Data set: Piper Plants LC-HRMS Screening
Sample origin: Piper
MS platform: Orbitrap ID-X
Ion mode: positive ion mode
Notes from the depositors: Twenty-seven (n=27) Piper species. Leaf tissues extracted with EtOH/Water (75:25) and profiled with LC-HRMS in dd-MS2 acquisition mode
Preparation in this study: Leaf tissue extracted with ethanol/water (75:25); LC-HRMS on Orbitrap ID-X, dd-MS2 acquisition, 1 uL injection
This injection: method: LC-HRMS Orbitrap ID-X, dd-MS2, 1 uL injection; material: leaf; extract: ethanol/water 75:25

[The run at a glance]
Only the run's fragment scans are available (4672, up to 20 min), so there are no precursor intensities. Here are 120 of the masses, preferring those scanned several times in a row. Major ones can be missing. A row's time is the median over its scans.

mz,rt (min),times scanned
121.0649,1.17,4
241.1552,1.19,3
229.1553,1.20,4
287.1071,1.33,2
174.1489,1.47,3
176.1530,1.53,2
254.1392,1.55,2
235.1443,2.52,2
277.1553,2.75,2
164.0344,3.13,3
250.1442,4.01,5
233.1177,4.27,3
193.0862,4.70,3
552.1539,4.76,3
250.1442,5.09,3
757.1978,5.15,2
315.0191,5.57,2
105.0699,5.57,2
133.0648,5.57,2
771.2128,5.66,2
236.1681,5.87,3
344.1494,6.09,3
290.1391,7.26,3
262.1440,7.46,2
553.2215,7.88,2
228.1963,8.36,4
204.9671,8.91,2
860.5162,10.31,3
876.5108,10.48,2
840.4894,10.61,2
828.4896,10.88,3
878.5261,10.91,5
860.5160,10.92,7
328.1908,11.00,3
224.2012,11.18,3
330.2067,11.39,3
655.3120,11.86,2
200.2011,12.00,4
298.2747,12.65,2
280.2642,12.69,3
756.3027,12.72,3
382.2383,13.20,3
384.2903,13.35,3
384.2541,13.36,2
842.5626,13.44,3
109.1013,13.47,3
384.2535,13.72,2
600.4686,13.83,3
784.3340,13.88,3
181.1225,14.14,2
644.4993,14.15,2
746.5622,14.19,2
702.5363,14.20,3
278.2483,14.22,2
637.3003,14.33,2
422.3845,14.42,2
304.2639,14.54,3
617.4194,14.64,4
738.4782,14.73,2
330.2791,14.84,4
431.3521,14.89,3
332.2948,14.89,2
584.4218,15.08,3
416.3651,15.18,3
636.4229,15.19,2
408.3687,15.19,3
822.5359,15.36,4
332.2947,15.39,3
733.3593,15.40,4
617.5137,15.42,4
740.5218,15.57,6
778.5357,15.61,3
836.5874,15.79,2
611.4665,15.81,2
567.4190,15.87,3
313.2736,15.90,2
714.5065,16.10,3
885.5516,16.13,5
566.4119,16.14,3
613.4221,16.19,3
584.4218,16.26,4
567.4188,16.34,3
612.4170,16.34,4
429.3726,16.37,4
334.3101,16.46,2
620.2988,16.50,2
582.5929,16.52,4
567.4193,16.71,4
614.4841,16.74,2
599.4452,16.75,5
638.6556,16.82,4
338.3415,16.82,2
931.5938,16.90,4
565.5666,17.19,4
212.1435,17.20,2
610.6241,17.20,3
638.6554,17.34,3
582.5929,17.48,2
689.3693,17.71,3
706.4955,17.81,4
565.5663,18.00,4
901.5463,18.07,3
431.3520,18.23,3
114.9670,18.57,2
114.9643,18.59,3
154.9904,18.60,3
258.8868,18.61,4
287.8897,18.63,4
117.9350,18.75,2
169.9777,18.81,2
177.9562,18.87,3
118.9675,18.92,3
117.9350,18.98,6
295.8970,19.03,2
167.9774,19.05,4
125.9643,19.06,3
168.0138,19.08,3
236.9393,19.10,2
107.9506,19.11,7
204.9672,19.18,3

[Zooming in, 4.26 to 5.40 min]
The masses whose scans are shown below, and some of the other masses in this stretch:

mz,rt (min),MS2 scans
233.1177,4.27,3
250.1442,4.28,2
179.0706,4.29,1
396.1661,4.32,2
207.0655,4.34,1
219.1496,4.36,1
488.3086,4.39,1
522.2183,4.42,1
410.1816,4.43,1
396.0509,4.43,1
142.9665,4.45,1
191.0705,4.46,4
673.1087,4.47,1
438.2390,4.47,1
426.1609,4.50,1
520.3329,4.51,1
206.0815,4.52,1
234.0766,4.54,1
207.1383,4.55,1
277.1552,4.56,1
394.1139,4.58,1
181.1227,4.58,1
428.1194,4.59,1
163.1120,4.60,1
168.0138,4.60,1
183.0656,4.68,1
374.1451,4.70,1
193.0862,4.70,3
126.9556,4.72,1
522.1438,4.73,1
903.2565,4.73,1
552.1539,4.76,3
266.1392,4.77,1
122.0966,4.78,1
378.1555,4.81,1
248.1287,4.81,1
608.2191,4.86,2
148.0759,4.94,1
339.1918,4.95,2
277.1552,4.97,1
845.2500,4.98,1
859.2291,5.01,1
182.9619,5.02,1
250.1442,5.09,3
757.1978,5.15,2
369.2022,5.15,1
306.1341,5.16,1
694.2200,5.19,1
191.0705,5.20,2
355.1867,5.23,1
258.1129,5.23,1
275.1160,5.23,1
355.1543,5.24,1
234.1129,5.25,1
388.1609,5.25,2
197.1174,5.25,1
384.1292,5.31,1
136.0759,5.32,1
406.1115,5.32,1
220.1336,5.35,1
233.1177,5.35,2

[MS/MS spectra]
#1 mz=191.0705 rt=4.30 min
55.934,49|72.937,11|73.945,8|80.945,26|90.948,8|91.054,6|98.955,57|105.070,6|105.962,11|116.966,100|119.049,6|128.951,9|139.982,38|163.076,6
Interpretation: Tentative composition C11H11O3+. Some main peaks are unassigned, so the spectrum may be mixed.

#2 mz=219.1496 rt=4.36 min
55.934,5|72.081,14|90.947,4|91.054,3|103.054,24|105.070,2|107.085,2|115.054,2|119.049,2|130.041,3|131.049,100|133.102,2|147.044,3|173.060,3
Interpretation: Likely formula C13H18N2O ([M+H]+, ion C13H19N2O+). (p = 0.95). Likely class: Cinnamic acids and derivatives.
Chance of each structure for C13H18N2O [M+H]+:
  Cinnamoyl putrescin, NCCCCNC(=O)C=Cc1ccccc1 (0.16)
  not listed (0.84)
Peak formulas, by exact mass:
  72.081 = C4H10N+
  103.054 = C8H7+
  131.049 = C9H7O+ (C4H12N2 lost)

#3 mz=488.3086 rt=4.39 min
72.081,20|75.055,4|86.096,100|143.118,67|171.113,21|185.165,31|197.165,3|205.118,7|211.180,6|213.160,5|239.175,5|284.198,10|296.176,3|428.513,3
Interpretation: Likely formula C22H41N5O7 ([M+H]+, ion C22H42N5O7+). (p = 0.95). Likely class: Carboxylic acids and derivatives.
Peak formulas, by exact mass:
  72.081 = C4H10N+
  75.055 = C2H7N2O+
  86.096 = C5H12N+
  143.118 = C7H15N2O+
  171.113 = C8H15N2O2+
  185.165 = C10H21N2O+
  205.118 = C8H17N2O4+
  211.180 = C12H23N2O+
  213.160 = C11H21N2O2+
  239.175 = C13H23N2O2+

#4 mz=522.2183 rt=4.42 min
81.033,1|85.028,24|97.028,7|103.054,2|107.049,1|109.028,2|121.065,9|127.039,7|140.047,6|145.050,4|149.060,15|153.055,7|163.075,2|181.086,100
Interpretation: [M+NH4]+ of C22H32O13; a weak lead is C=CCc1cc(OC)c(OC2OC(CO)C(O)C(O)C2O)c(OC2OC(CO)C(O)C(O)C2O)c1 or something close to it. (p = 0.51). Likely class: Organooxygen compounds.
Peak formulas, by exact mass:
  85.028 = C4H5O2+
  97.028 = C5H5O2+
  121.065 = C8H9O+
  127.039 = C6H7O3+
  145.050 = C6H9O4+
  149.060 = C9H9O2+
  153.055 = C8H9O3+
  181.086 = C10H13O3+

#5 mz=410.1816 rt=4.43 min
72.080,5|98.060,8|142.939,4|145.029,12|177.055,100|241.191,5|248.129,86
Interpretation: Likely formula C20H27NO8 ([M+H]+, ion C20H28NO8+). (p = 0.92).
Chance of each structure for C20H27NO8 [M+H]+:
  COc1cc(C=CC(=O)N2CCCC2)ccc1OC1OC(CO)C(O)C(O)C1O (in silico) (0.23)
  not listed (0.77)
Peak formulas, by exact mass:
  72.080 = C4H10N+
  98.060 = C5H8NO+
  145.029 = C9H5O2+
  177.055 = C10H9O3+
  248.129 = C14H18NO3+

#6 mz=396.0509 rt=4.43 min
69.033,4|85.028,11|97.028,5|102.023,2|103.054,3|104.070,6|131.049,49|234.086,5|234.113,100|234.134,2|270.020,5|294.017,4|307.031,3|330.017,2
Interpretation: Candidate ion formulas, none certain: C15H16N3O6P2+ 0.11. Low-mass fragments fit 104.070 C4H10NO2+, 97.028 C5H5O2+, 85.028 C4H5O2+.

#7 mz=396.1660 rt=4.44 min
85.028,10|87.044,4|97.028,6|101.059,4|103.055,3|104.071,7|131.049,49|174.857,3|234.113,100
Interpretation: Tentative composition C19H26NO8+. (p = 0.74).
Chance of each structure for C19H25NO8 [M+H]+:
  (beta-glucosyl)-O-mycofactocinone, CC1(C)C(=O)C(=O)NC1Cc1ccc(OC2OC(CO)C(O)C(O)C2O)cc1 (0.14)
  not listed (0.86)
Peak formulas, by exact mass:
  85.028 = C4H5O2+
  97.028 = C5H5O2+
  101.059 = C5H9O2+
  104.071 = C4H10NO2+
  131.049 = C9H7O+
  234.113 = C13H16NO3+

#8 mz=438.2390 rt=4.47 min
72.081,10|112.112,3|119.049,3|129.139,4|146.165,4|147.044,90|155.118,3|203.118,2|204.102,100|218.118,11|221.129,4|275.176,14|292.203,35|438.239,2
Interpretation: Formula C25H31N3O4, ion [M+H]+. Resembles Dicoumaroyl Spermidine (c1cc(O)ccc1C=CC(=O)NCCCNCCCCNC(=O)C=Cc1ccc(O)cc1) but not peak for peak; possibly an isomer.
Peak formulas, by exact mass:
  72.081 = C4H10N+
  119.049 = C8H7O+
  129.139 = C7H17N2+
  146.165 = C7H20N3+
  147.044 = C9H7O2+
  203.118 = C12H15N2O+
  204.102 = C12H14NO2+
  221.129 = C12H17N2O2+
  438.239 = precursor

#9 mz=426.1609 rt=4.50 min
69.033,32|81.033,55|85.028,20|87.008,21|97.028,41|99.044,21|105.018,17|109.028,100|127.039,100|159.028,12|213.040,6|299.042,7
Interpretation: Likely formula C16H24O12 ([M+NH4]+, ion C16H28NO12+). (p = 0.98).
Peak formulas, by exact mass:
  69.033 = C4H5O+
  81.033 = C5H5O+
  85.028 = C4H5O2+
  87.008 = C3H3O3+
  97.028 = C5H5O2+
  99.044 = C5H7O2+
  105.018 = C3H5O4+
  109.028 = C6H5O2+
  127.039 = C6H7O3+
  159.028 = C6H7O5+
  213.040 = C9H9O6+

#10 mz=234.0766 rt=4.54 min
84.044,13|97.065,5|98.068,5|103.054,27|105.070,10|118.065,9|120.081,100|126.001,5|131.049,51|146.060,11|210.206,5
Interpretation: Tentative composition C12H12NO4+. (p = 0.68).
Peak formulas, by exact mass:
  84.044 = C4H6NO+
  97.065 = C6H9O+
  103.054 = C8H7+
  105.070 = C8H9+
  118.065 = C8H8N+
  120.081 = C8H10N+
  131.049 = C9H7O+
  146.060 = C9H8NO+ (C3H4O3 lost)

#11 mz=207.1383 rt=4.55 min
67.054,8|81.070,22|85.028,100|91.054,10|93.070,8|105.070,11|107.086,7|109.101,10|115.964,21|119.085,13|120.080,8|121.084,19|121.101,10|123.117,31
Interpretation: Composition C13H19O2+; not identified further. (p = 1.00).
Peak formulas, by exact mass:
  67.054 = C5H7+
  81.070 = C6H9+
  85.028 = C4H5O2+
  91.054 = C7H7+
  93.070 = C7H9+
  105.070 = C8H9+
  107.086 = C8H11+
  109.101 = C8H13+ (C5H6O2 lost)
  119.085 = C9H11+ (C4H8O2 lost)
  121.101 = C9H13+ (C4H6O2 lost)
  123.117 = C9H15+ (C4H4O2 lost)

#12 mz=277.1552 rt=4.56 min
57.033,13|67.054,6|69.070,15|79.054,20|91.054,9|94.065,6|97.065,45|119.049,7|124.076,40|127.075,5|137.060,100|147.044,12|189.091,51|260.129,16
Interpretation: Tentative composition C15H21N2O3+. (p = 0.63).
Peak formulas, by exact mass:
  57.033 = C3H5O+
  67.054 = C5H7+
  69.070 = C5H9+
  79.054 = C6H7+
  91.054 = C7H7+
  94.065 = C6H8N+
  97.065 = C6H9O+
  119.049 = C8H7O+
  124.076 = C7H10NO+
  127.075 = C7H11O2+
  137.060 = C8H9O2+
  147.044 = C9H7O2+
  189.091 = C12H13O2+ (C3H8N2O lost)
  260.129 = C15H18NO3+ (NH3 lost)

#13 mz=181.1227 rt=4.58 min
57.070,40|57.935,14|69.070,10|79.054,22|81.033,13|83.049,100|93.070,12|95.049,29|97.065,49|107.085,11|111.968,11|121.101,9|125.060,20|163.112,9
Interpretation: Likely formula C11H16O2 ([M+H]+, ion C11H17O2+). (p = 0.95).
Peak formulas, by exact mass:
  57.070 = C4H9+
  69.070 = C5H9+
  79.054 = C6H7+
  81.033 = C5H5O+
  83.049 = C5H7O+ (C6H10O lost)
  93.070 = C7H9+ (C4H8O2 lost)
  95.049 = C6H7O+ (C5H10O lost)
  97.065 = C6H9O+ (C5H8O lost)
  107.085 = C8H11+ (C3H6O2 lost)
  121.101 = C9H13+ (C2H4O2 lost)
  125.060 = C7H9O2+ (C4H8 lost)
  163.112 = C11H15O+ (H2O lost)

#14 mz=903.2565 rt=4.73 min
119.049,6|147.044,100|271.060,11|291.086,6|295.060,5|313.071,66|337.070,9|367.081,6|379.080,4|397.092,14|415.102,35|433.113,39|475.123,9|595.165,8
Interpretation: Likely formula C42H46O22 ([M+H]+, ion C42H47O22+). (p = 0.95). Likely class: Flavonoids.
Peak formulas, by exact mass:
  119.049 = C8H7O+
  147.044 = C9H7O2+
  271.060 = C15H11O5+
  291.086 = C15H15O6+
  295.060 = C17H11O5+
  313.071 = C17H13O6+
  337.070 = C19H13O6+
  367.081 = C20H15O7+
  397.092 = C21H17O8+
  415.102 = C21H19O9+
  433.113 = C21H21O10+
  475.123 = C23H23O11+
  595.165 = C27H31O15+

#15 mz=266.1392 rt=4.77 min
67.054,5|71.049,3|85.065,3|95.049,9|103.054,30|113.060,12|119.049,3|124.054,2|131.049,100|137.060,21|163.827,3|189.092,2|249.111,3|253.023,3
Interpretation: Tentative composition C14H20NO4+. (p = 0.89).
Peak formulas, by exact mass:
  67.054 = C5H7+
  95.049 = C6H7O+
  103.054 = C8H7+
  113.060 = C6H9O2+
  131.049 = C9H7O+
  137.060 = C8H9O2+

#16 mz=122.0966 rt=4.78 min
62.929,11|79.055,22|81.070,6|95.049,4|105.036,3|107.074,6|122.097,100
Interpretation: Likely formula C8H11N ([M+H]+, ion C8H12N+). (p = 0.78). Likely class: Pyridines and derivatives.
Chance of each structure for C8H11N [M+H]+:
  2,4,6-Trimethylpyridine, Cc1cc(C)nc(C)c1 (0.43)
  2,3,6-trimethylpyridine, Cc1ccc(C)c(C)n1 (0.04)
  not listed (0.53)
Peak formulas, by exact mass:
  79.055 = C6H7+ (C2H5N lost)
  81.070 = C6H9+ (C2H3N lost)
  107.074 = C7H9N+•
  122.097 = precursor

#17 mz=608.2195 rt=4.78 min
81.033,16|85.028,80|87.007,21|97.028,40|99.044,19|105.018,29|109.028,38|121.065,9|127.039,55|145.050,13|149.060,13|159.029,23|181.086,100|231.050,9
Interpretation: Likely formula C25H34O16 ([M+NH4]+, ion C25H38NO16+). (p = 1.00). Likely class: Organooxygen compounds.
Peak formulas, by exact mass:
  81.033 = C5H5O+
  85.028 = C4H5O2+
  87.007 = C3H3O3+
  97.028 = C5H5O2+
  99.044 = C5H7O2+
  105.018 = C3H5O4+
  109.028 = C6H5O2+
  121.065 = C8H9O+
  127.039 = C6H7O3+
  145.050 = C6H9O4+
  149.060 = C9H9O2+
  159.029 = C6H7O5+
  181.086 = C10H13O3+
  231.050 = C9H11O7+

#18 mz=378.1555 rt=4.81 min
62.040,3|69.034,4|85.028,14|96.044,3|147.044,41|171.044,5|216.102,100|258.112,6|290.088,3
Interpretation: Tentative composition C19H24NO7+. (p = 0.75).
Peak formulas, by exact mass:
  85.028 = C4H5O2+
  147.044 = C9H7O2+
  171.044 = C11H7O2+
  216.102 = C13H14NO2+
  258.112 = C15H16NO3+

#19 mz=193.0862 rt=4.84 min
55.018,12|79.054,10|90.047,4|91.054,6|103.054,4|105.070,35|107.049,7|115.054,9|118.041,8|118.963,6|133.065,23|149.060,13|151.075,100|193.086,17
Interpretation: Composition C11H13O3+; not identified further. (p = 1.00).
Peak formulas, by exact mass:
  55.018 = C3H3O+
  79.054 = C6H7+
  91.054 = C7H7+
  103.054 = C8H7+ (C3H6O3 lost)
  105.070 = C8H9+ (C3H4O3 lost)
  107.049 = C7H7O+ (C4H6O2 lost)
  115.054 = C9H7+ (C2H6O3 lost)
  133.065 = C9H9O+ (C2H4O2 lost)
  149.060 = C9H9O2+ (C2H4O lost)
  151.075 = C9H11O2+ (C2H2O lost)
  193.086 = precursor

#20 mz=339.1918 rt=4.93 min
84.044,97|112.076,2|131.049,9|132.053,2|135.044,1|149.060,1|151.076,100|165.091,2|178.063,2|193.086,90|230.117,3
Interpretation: Tentative composition C17H27N2O5+. (p = 0.58).
Peak formulas, by exact mass:
  84.044 = C4H6NO+
  131.049 = C9H7O+
  151.076 = C9H11O2+
  193.086 = C11H13O3+

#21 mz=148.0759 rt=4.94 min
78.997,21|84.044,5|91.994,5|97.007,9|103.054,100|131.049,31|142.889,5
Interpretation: Composition C9H10NO+; not identified further. (p = 1.00).
Peak formulas, by exact mass:
  84.044 = C4H6NO+ (C5H4 lost)
  103.054 = C8H7+ (CH3NO lost)
  131.049 = C9H7O+ (NH3 lost)

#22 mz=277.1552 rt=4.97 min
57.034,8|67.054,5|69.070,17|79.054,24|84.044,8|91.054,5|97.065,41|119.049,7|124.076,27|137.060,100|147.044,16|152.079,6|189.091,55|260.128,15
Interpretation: Tentative composition C15H21N2O3+. (p = 0.63).
Peak formulas, by exact mass:
  57.034 = C3H5O+
  67.054 = C5H7+
  69.070 = C5H9+
  79.054 = C6H7+
  84.044 = C4H6NO+
  91.054 = C7H7+
  97.065 = C6H9O+
  119.049 = C8H7O+
  124.076 = C7H10NO+
  137.060 = C8H9O2+
  147.044 = C9H7O2+
  189.091 = C12H13O2+ (C3H8N2O lost)
  260.128 = C15H18NO3+ (NH3 lost)

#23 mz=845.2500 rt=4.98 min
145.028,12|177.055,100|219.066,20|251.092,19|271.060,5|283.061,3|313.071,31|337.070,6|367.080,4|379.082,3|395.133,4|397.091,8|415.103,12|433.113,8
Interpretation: Composition C40H45O20+; not identified further. (p = 0.95).
Peak formulas, by exact mass:
  145.028 = C9H5O2+
  177.055 = C10H9O3+
  219.066 = C12H11O4+
  251.092 = C13H15O5+
  271.060 = C15H11O5+
  313.071 = C17H13O6+
  337.070 = C19H13O6+
  397.091 = C21H17O8+
  415.103 = C21H19O9+
  433.113 = C21H21O10+

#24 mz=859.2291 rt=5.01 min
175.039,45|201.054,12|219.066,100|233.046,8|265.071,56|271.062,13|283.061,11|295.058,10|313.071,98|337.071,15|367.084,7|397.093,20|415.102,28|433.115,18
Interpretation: Tentative composition C40H43O21+. (p = 0.61).
Peak formulas, by exact mass:
  175.039 = C10H7O3+
  201.054 = C12H9O3+
  219.066 = C12H11O4+
  265.071 = C13H13O6+
  313.071 = C17H13O6+
  337.071 = C19H13O6+
  415.102 = C21H19O9+

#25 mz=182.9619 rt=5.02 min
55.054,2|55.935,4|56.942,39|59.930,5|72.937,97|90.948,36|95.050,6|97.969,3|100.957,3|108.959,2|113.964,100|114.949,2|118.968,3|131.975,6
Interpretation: Likely inorganic or metal-containing ion. (p = 0.80)

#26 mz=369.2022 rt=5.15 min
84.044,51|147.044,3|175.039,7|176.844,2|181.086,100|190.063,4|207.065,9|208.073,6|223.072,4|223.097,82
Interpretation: Candidate ion formulas, none certain: C18H29N2O6+ 0.85. Top candidate: [M+H]+ of C18H28N2O6. Assuming C18H29N2O6+: fragments: 223.097 C12H15O4+, 207.065 C11H11O4+, 181.086 C10H13O3+, 175.039 C10H7O3+, 84.044 C4H6NO+.

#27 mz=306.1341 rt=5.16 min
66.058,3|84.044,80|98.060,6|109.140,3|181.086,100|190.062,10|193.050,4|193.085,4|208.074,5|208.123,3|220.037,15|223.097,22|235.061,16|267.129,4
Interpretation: Likely formula C16H19NO5 ([M+H]+, ion C16H20NO5+). (p = 0.93).
Chance of each structure for C16H19NO5 [M+H]+:
  1-[3-(3,4,5-trimethoxyphenyl)propanoyl]-2H-pyrrol-5-one, COc1cc(CCC(=O)N2CC=CC2=O)cc(OC)c1OC (0.18)
  not listed (0.82)
Peak formulas, by exact mass:
  84.044 = C4H6NO+
  98.060 = C5H8NO+
  181.086 = C10H13O3+
  190.062 = C11H10O3+•
  220.037 = C11H8O5+•
  223.097 = C12H15O4+ (C4H5NO lost)
  235.061 = C12H11O5+ (C4H9N lost)

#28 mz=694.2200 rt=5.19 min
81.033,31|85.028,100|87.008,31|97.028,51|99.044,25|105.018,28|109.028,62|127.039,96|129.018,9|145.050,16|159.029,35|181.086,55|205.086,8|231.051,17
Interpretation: Likely formula C28H36O19 ([M+NH4]+, ion C28H40NO19+). (p = 0.95). Likely class: Organooxygen compounds.
Peak formulas, by exact mass:
  81.033 = C5H5O+
  85.028 = C4H5O2+
  87.008 = C3H3O3+
  97.028 = C5H5O2+
  99.044 = C5H7O2+
  105.018 = C3H5O4+
  109.028 = C6H5O2+
  127.039 = C6H7O3+
  129.018 = C5H5O4+
  145.050 = C6H9O4+
  159.029 = C6H7O5+
  181.086 = C10H13O3+
  205.086 = C12H13O3+
  231.051 = C9H11O7+

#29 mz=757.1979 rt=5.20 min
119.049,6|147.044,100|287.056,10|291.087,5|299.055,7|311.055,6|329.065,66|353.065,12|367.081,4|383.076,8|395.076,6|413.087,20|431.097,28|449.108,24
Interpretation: [M+H]+ of C36H36O18: Isoorientin 2''-[p-coumaroyl-(->6)-glucoside], O=C(C=Cc1ccc(O)cc1)OCC1OC(OC2C(c3c(O)cc4oc(-c5ccc(O)c(O)c5)cc(=O)c4c3O)OC(CO)C(O)C2O)C(O)C(O)C1O, or an isomer much like it. (p = 0.98). Likely class: Flavonoids.
Chance of each structure for C36H36O18 [M+H]+:
  Isoorientin 2''-[p-coumaroyl-(->6)-glucoside], O=C(C=Cc1ccc(O)cc1)OCC1OC(OC2C(c3c(O)cc4oc(-c5ccc(O)c(O)c5)cc(=O)c4c3O)OC(CO)C(O)C2O)C(O)C(O)C1O (0.10)
  O=C(C=Cc1ccc(O)cc1)OCC1OC(Oc2cc3oc(-c4ccc(O)c(O)c4)cc(=O)c3c(O)c2C2OC(CO)C(O)C(O)C2O)C(O)C(O)C1O (in silico) (0.07)
  not listed (0.83)
Peak formulas, by exact mass:
  119.049 = C8H7O+
  147.044 = C9H7O2+
  287.056 = C15H11O6+
  291.087 = C15H15O6+
  299.055 = C16H11O6+
  311.055 = C17H11O6+
  329.065 = C17H13O7+
  353.065 = C19H13O7+
  383.076 = C20H15O8+
  395.076 = C21H15O8+
  413.087 = C21H17O9+
  431.097 = C21H19O10+
  449.108 = C21H21O11+

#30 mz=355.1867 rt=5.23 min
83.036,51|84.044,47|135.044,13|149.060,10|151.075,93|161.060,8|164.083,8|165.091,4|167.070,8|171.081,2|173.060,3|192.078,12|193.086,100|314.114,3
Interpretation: Candidate ion formulas, none certain: C17H27N2O6+ 0.66. Top candidate: [M+H]+ of C17H26N2O6. Assuming C17H27N2O6+: assigned ions: 193.086 C11H13O3+, 167.070 C9H11O3+, 161.060 C10H9O2+, 151.075 C9H11O2+, 149.060 C9H9O2+, 135.044 C8H7O2+, 84.044 C4H6NO+.

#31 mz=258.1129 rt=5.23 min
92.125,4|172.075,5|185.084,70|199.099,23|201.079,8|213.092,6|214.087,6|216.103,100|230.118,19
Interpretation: Composition C15H16NO3+; not identified further. (p = 1.00).
Peak formulas, by exact mass:
  172.075 = C11H10NO+ (C4H6O2 lost)
  185.084 = C12H11NO+•
  199.099 = C13H13NO+•
  216.103 = C13H14NO2+ (C2H2O lost)

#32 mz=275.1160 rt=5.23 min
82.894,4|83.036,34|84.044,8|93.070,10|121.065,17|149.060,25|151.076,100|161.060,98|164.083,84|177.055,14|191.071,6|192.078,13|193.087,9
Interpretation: Candidate ion formulas, none certain: C11H20N2O4P+ 0.15. Low-mass fragments fit 151.076 C9H11O2+, 121.065 C8H9O+, 93.070 C7H9+, 84.044 C4H6NO+.

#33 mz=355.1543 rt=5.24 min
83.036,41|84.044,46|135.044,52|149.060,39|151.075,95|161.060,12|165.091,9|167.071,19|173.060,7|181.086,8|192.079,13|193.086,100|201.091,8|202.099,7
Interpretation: Composition C21H23O5+; not identified further. (p = 0.99).
Chance of each structure:
  Futoquinol, C=CCC1=CC(OC)(C(C)=Cc2ccc3c(c2)OCO3)C(OC)=CC1=O as [M+H]+ (0.13)
  C=CCc1cc(OC)c(OC(C)C(O)c2ccc3c(c2)OCO3)c(OC)c1 as [M+H-H2O]+ (0.03)
  not listed (0.84)
Peak formulas, by exact mass:
  135.044 = C8H7O2+
  149.060 = C9H9O2+
  151.075 = C9H11O2+
  161.060 = C10H9O2+
  165.091 = C10H13O2+
  167.071 = C9H11O3+
  173.060 = C11H9O2+
  181.086 = C10H13O3+
  192.079 = C11H12O3+•
  193.086 = C11H13O3+
  201.091 = C13H13O2+

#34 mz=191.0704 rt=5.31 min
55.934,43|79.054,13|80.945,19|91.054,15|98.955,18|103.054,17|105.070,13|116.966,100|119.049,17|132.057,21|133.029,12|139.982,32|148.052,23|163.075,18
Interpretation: Tentative composition C11H11O3+. Some main peaks are unassigned, so the spectrum may be mixed.

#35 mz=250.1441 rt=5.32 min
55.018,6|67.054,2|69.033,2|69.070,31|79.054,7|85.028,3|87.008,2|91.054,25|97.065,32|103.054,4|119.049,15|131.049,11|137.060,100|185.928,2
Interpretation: Composition C14H20NO3+; not identified further. (p = 1.00).
Peak formulas, by exact mass:
  55.018 = C3H3O+
  69.070 = C5H9+
  79.054 = C6H7+
  91.054 = C7H7+
  97.065 = C6H9O+
  103.054 = C8H7+
  119.049 = C8H7O+
  131.049 = C9H7O+
  137.060 = C8H9O2+

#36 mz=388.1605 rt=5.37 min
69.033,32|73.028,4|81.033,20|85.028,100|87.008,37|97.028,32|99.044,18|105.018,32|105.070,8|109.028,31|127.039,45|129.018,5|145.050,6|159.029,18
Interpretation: Likely formula C17H22O9 ([M+NH4]+, ion C17H26NO9+). (p = 0.99). Likely class: Organooxygen compounds.
Chance of each structure for C17H22O9 [M+NH4]+:
  O=C(O)CC(=O)OCC1OC(OCCc2ccccc2)C(O)C(O)C1O (in silico) (0.15)
  not listed (0.85)
Peak formulas, by exact mass:
  69.033 = C4H5O+
  73.028 = C3H5O2+
  81.033 = C5H5O+
  85.028 = C4H5O2+
  87.008 = C3H3O3+
  97.028 = C5H5O2+
  99.044 = C5H7O2+
  105.018 = C3H5O4+
  105.070 = C8H9+
  109.028 = C6H5O2+
  127.039 = C6H7O3+
  129.018 = C5H5O4+
  145.050 = C6H9O4+
  159.029 = C6H7O5+

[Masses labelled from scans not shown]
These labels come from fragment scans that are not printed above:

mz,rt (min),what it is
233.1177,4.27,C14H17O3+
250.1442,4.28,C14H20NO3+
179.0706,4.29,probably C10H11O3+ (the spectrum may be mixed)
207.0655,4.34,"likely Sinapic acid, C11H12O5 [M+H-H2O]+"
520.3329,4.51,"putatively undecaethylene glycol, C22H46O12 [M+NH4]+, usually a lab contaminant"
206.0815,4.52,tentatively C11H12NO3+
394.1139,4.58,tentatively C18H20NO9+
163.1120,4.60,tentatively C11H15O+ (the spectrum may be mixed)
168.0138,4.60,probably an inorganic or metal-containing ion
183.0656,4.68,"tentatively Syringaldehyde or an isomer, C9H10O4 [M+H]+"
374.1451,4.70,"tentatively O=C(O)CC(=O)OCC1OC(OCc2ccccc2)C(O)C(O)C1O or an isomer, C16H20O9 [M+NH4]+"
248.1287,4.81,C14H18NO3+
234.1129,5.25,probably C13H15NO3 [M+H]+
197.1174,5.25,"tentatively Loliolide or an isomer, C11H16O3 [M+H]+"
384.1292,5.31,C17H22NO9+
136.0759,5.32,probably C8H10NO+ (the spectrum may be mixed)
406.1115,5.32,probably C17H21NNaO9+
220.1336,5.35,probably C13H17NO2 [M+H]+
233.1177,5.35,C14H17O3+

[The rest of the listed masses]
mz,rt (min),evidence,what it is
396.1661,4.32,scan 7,tentatively C19H26NO8+
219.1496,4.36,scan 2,probably C13H18N2O [M+H]+
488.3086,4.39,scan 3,probably C22H41N5O7 [M+H]+
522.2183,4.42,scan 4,"tentatively C=CCc1cc(OC)c(OC2OC(CO)C(O)C(O)C2O)c(OC2OC(CO)C(O)C(O)C2O)c1 or an isomer, C22H32O13 [M+NH4]+"
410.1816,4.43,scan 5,probably C20H27NO8 [M+H]+
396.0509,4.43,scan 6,no label
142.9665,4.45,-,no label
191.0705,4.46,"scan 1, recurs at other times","tentatively C11H11O3+ (the spectrum may be mixed) (perhaps background, or a peak's tail)"
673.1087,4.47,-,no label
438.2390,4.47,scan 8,"tentatively Dicoumaroyl Spermidine or an isomer, C25H31N3O4 [M+H]+"
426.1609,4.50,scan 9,probably C16H24O12 [M+NH4]+
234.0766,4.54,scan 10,tentatively C12H12NO4+
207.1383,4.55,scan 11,C13H19O2+
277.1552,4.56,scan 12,tentatively C15H21N2O3+
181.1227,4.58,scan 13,probably C11H16O2 [M+H]+
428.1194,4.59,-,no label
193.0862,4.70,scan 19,C11H13O3+
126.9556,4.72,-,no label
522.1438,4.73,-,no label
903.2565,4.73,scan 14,probably C42H46O22 [M+H]+
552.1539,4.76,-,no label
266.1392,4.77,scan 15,tentatively C14H20NO4+
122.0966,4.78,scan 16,probably C8H11N [M+H]+
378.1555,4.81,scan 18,tentatively C19H24NO7+
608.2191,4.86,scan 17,probably C25H34O16 [M+NH4]+
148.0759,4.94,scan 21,C9H10NO+
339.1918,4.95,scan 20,tentatively C17H27N2O5+
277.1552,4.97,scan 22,tentatively C15H21N2O3+
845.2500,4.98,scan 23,C40H45O20+
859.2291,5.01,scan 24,tentatively C40H43O21+
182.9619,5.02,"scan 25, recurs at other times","probably an inorganic or metal-containing ion (perhaps background, or a peak's tail)"
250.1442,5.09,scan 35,C14H20NO3+
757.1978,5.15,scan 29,"Isoorientin 2''-[p-coumaroyl-(->6)-glucoside] or an isomer, C36H36O18 [M+H]+"
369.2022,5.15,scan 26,no label
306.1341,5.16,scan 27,probably C16H19NO5 [M+H]+
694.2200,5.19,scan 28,probably C28H36O19 [M+NH4]+
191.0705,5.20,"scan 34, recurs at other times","tentatively C11H11O3+ (the spectrum may be mixed) (perhaps background, or a peak's tail)"
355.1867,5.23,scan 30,no label
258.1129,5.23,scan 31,C15H16NO3+
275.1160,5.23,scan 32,no label
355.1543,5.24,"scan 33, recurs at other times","C21H23O5+ (perhaps background, or a peak's tail)"
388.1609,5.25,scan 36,probably C17H22O9 [M+NH4]+